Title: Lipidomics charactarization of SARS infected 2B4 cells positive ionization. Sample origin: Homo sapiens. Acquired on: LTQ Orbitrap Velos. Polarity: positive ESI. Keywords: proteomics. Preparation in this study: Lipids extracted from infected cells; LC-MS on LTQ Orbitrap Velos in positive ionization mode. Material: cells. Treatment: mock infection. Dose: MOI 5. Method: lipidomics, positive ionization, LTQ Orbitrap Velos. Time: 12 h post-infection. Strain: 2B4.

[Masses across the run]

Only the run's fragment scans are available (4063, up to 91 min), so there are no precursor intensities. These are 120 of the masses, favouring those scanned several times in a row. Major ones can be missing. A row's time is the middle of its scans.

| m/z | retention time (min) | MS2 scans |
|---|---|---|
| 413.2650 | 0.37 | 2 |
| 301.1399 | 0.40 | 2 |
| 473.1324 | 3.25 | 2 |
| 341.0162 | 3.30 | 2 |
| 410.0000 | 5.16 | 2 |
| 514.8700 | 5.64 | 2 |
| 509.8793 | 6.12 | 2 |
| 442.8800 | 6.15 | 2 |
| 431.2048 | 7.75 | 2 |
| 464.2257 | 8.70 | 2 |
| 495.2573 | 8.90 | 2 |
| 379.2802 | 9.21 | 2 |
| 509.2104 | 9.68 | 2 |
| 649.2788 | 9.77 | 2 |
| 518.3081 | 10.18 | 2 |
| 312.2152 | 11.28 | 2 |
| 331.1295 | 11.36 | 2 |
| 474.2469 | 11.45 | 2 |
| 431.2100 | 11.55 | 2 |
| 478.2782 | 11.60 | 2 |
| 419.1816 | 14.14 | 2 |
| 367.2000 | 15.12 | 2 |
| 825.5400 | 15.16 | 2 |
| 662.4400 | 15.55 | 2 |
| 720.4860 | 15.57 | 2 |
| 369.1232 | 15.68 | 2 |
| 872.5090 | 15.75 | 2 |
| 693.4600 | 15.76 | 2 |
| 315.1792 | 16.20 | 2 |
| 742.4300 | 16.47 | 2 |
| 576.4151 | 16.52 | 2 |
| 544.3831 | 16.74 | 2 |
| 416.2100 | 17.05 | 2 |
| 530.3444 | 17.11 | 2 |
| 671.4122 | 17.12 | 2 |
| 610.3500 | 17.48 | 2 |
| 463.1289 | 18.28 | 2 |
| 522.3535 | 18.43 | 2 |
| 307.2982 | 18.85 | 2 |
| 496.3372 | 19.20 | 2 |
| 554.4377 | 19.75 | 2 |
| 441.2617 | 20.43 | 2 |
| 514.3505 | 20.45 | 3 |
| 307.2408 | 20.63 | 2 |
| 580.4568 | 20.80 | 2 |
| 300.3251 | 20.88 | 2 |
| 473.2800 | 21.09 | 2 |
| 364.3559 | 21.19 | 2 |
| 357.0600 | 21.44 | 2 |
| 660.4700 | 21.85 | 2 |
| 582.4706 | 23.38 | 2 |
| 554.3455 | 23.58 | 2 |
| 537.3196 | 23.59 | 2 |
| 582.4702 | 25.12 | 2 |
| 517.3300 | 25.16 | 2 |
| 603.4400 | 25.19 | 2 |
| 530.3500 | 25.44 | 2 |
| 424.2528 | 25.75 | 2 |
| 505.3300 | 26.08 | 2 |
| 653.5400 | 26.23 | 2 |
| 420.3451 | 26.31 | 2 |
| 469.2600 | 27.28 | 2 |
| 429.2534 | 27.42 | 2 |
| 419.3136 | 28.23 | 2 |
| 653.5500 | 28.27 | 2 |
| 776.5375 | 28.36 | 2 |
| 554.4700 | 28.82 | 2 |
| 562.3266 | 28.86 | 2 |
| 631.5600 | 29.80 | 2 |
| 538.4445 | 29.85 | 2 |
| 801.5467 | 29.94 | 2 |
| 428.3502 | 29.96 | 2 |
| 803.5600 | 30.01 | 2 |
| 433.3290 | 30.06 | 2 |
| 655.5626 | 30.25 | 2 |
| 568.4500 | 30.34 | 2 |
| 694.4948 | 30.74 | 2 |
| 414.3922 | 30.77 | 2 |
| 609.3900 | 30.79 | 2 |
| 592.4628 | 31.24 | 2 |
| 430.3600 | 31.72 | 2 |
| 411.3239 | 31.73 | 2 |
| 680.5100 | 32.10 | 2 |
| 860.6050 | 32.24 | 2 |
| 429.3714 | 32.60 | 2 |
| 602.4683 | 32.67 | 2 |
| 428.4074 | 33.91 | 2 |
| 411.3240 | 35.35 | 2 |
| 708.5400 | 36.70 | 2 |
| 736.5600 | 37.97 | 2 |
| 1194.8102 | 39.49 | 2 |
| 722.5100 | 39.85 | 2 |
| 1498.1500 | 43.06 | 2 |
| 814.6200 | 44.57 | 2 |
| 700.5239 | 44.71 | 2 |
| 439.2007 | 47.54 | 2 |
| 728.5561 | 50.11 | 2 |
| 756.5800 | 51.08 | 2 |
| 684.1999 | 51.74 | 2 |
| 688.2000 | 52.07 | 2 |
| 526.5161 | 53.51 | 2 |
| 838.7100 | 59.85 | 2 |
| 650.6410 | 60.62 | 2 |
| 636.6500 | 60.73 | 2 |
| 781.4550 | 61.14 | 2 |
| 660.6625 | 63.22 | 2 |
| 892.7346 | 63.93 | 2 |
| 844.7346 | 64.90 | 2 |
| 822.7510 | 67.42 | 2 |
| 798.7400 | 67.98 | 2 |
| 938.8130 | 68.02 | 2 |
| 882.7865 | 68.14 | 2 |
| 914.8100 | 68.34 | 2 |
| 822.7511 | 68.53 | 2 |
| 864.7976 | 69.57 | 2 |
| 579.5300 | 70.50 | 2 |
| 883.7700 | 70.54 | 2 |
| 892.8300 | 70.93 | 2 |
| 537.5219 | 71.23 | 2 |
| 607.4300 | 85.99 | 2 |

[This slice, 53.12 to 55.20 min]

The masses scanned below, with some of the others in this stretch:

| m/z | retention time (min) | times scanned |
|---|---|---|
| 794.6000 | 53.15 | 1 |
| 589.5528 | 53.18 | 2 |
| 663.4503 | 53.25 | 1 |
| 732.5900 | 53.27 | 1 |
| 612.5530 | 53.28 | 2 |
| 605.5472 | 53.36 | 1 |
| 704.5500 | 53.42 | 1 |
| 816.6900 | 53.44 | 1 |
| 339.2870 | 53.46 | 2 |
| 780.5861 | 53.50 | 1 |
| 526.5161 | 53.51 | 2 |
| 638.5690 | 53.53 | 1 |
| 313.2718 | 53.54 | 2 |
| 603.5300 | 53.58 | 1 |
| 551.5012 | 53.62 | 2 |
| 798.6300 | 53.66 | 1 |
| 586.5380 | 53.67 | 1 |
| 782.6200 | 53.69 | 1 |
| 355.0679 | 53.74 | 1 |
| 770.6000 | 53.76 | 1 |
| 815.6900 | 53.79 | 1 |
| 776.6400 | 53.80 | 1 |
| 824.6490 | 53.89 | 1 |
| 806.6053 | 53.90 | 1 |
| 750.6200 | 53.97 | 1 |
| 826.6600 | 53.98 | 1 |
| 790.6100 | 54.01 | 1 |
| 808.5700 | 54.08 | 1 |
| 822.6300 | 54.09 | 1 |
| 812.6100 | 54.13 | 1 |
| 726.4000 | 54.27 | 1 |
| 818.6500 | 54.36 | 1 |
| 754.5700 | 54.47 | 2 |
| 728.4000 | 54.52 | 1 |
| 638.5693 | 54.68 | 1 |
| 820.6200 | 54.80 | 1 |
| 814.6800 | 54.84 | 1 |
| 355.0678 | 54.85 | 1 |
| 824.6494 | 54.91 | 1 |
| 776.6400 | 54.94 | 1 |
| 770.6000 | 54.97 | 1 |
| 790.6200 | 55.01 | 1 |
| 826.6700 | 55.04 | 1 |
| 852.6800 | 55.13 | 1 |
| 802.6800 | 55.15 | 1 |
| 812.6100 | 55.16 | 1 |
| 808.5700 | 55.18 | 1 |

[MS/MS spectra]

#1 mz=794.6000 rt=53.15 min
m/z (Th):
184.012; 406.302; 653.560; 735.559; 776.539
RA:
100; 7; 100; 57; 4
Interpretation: Ion formula probably C46H85NO7P+. This scan alone may not settle the call. Confidence 0.58.
Assigned peaks: 653.560 C40H78O4P+

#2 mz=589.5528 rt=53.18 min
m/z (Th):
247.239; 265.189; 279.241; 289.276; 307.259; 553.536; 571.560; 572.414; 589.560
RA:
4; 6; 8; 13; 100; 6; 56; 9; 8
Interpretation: Composition C39H73O3+; not identified further. This scan alone may not settle the call. Much of the strong signal is not assigned to this ion.

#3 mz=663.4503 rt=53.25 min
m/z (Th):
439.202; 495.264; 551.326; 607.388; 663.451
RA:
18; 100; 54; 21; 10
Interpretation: Likely Tris(2,4-di-tert-butylphenyl)phosphate, CC(C)(C)c1ccc(OP(=O)(Oc2ccc(C(C)(C)C)cc2C(C)(C)C)Oc2ccc(C(C)(C)C)cc2C(C)(C)C)c(C(C)(C)C)c1 or a close isomer (C42H63O4P, [M+H]+). Confidence 0.75. Likely class: Organic phosphoric acids and derivatives.
Assigned peaks: 663.451 C42H64O4P+ precursor; 607.388 C38H56O4P+ loss of C4H8; 551.326 C34H48O4P+; 495.264 C30H40O4P+; 439.202 C26H32O4P+
Candidates for C42H63O4P [M+H]+, with the chance of each: Tris(2,4-di-tert-butylphenyl)phosphate, CC(C)(C)c1ccc(OP(=O)(Oc2ccc(C(C)(C)C)cc2C(C)(C)C)Oc2ccc(C(C)(C)C)cc2C(C)(C)C)c(C(C)(C)C)c1 (0.40); tris(3,5-ditert-butylphenyl) phosphate, CC(C)(C)c1cc(OP(=O)(Oc2cc(C(C)(C)C)cc(C(C)(C)C)c2)Oc2cc(C(C)(C)C)cc(C(C)(C)C)c2)cc(C(C)(C)C)c1 (0.04); none of these (0.56)

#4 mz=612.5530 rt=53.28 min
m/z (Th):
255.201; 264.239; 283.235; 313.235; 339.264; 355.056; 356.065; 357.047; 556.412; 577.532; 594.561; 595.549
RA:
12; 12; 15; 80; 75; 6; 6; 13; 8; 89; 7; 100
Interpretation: Ion formula probably C37H74NO5+.

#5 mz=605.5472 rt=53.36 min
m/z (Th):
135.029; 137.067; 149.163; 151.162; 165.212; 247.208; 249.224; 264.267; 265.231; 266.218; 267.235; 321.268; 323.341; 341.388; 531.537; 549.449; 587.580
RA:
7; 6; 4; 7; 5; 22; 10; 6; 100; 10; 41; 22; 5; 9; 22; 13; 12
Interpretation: Ion formula probably C39H73O4+. This scan alone may not settle the call.

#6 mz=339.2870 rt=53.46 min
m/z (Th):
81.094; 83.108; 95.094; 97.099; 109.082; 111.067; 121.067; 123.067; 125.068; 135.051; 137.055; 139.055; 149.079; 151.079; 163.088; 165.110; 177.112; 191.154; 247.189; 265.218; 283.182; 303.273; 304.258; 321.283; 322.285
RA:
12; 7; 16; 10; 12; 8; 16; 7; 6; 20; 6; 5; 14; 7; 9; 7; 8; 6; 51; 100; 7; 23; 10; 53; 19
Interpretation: Composition C21H39O3+; not identified further. This scan alone may not settle the call. Much of the strong signal is not assigned to this ion.

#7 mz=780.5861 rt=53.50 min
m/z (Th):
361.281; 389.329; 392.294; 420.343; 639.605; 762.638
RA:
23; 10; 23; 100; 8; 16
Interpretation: Ion formula probably C45H83NO7P+.

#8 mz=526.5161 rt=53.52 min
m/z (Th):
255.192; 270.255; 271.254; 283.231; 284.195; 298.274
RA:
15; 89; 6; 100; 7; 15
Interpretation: Composition C33H68NO3+; not identified further. This scan alone may not settle the call.

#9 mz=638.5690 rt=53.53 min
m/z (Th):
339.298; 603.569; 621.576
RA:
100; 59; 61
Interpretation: Ion formula probably C39H76NO5+. Much of the strong signal is not assigned to this ion.

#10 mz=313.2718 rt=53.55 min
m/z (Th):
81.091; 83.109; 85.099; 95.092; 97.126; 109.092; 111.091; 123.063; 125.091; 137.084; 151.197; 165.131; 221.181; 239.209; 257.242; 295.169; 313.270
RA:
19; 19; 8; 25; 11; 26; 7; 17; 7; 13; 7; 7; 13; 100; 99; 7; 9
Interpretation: Composition C19H37O3+; not identified further. This scan alone may not settle the call. Much of the strong signal is not assigned to this ion.

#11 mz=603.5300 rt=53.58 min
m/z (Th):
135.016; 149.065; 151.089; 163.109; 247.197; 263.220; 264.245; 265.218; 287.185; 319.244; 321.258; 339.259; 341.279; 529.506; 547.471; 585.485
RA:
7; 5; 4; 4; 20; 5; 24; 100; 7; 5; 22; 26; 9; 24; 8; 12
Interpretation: Ion formula probably C39H71O4+. This scan alone may not settle the call.

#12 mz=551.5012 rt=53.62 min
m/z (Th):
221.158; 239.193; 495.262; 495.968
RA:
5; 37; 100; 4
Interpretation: Composition C35H67O4+; not identified further. This scan alone may not settle the call. Much of the strong signal is not assigned to this ion.

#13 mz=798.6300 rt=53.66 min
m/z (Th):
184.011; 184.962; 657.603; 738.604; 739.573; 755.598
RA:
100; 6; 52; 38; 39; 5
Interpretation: Ion formula probably C46H89NO7P+. This scan alone may not settle the call. Much of the strong signal is not assigned to this ion.

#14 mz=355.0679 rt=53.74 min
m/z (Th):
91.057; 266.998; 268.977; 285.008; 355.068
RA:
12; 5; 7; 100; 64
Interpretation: Reads as siloxane background ion. Confidence 0.95.

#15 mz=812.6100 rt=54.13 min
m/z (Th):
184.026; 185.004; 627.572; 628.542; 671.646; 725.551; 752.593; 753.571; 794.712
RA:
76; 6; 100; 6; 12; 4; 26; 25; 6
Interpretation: Probably PC 38:3, C46H86NO8P, as [M+H]+. This scan alone may not settle the call. Confidence 0.72.
Assigned peaks: 752.593 C44H83NO6P+ loss of C2H4O2; 627.572 C45H73N+•

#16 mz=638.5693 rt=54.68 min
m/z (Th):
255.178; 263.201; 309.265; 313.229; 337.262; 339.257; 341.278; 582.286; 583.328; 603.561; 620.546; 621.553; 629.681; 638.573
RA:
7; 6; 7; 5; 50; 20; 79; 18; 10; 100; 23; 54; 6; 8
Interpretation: Composition C39H76NO5+; not identified further. This scan alone may not settle the call. Much of the strong signal is not assigned to this ion.

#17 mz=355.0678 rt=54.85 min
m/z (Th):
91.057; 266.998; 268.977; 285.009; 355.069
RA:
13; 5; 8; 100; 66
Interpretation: Reads as siloxane background ion. Confidence 0.95.

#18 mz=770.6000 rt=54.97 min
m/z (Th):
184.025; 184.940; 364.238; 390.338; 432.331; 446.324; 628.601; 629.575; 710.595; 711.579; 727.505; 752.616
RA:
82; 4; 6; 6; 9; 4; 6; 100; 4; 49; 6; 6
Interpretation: Tentatively the lipid PE O-37:0 (C42H86NO7P, [M+Na]+). This ion alone may not settle the call. Confidence 0.57.

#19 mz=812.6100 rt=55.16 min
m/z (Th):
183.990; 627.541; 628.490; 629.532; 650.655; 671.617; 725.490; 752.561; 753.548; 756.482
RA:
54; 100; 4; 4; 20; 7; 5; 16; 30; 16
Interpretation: Ion formula probably C44H88NNaO8P+.

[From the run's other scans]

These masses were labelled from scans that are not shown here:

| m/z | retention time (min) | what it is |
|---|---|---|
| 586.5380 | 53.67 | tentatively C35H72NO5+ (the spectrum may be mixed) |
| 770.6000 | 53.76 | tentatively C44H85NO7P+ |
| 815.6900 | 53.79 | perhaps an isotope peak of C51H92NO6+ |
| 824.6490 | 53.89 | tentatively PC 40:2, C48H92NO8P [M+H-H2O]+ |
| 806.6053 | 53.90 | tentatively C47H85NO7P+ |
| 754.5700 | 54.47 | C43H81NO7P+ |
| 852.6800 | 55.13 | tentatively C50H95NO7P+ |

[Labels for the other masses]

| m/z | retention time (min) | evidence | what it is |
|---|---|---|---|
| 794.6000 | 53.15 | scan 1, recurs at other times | tentatively C46H85NO7P+ (perhaps background, or a peak's tail) |
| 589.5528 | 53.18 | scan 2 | probably C39H73O3+ (the spectrum may be mixed) |
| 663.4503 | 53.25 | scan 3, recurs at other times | likely Tris(2,4-di-tert-butylphenyl)phosphate or an isomer, C42H63O4P [M+H]+, usually a lab contaminant (perhaps background, or a peak's tail) |
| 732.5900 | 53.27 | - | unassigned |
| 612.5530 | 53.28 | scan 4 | tentatively C37H74NO5+ |
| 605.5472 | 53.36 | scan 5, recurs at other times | tentatively C39H73O4+ (perhaps background, or a peak's tail) |
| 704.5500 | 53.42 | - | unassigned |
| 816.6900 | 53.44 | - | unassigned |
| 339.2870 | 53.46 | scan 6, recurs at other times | probably C21H39O3+ (the spectrum may be mixed) (perhaps background, or a peak's tail) |
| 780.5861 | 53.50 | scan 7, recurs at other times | tentatively C45H83NO7P+ (perhaps background, or a peak's tail) |
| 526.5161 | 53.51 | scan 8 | probably C33H68NO3+ |
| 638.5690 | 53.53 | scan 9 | tentatively C39H76NO5+ (the spectrum may be mixed) |
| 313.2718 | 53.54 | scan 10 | probably C19H37O3+ (the spectrum may be mixed) |
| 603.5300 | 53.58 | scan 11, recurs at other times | tentatively C39H71O4+ (perhaps background, or a peak's tail) |
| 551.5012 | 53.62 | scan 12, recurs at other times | probably C35H67O4+ (the spectrum may be mixed) (perhaps background, or a peak's tail) |
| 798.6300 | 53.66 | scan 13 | tentatively C46H89NO7P+ (the spectrum may be mixed) |
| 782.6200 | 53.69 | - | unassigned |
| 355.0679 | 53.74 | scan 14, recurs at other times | probably a siloxane background ion (perhaps background, or a peak's tail) |
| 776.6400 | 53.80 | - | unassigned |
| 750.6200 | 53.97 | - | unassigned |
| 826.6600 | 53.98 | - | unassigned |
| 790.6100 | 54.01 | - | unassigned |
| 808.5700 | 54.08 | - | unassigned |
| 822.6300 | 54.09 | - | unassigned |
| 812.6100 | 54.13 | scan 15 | likely PC 38:3, C46H86NO8P [M+H]+ |
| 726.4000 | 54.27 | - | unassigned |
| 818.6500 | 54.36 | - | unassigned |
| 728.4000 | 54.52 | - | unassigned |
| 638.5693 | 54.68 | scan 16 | probably C39H76NO5+ (the spectrum may be mixed) |
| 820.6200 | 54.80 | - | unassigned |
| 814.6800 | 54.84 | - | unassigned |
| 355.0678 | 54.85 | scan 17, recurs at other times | probably a siloxane background ion (perhaps background, or a peak's tail) |
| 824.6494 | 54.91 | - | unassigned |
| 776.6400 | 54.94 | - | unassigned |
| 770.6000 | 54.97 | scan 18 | tentatively PE O-37:0, C42H86NO7P [M+Na]+ |
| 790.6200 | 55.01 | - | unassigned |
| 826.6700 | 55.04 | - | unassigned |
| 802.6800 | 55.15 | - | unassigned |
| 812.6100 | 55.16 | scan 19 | tentatively C44H88NNaO8P+ |
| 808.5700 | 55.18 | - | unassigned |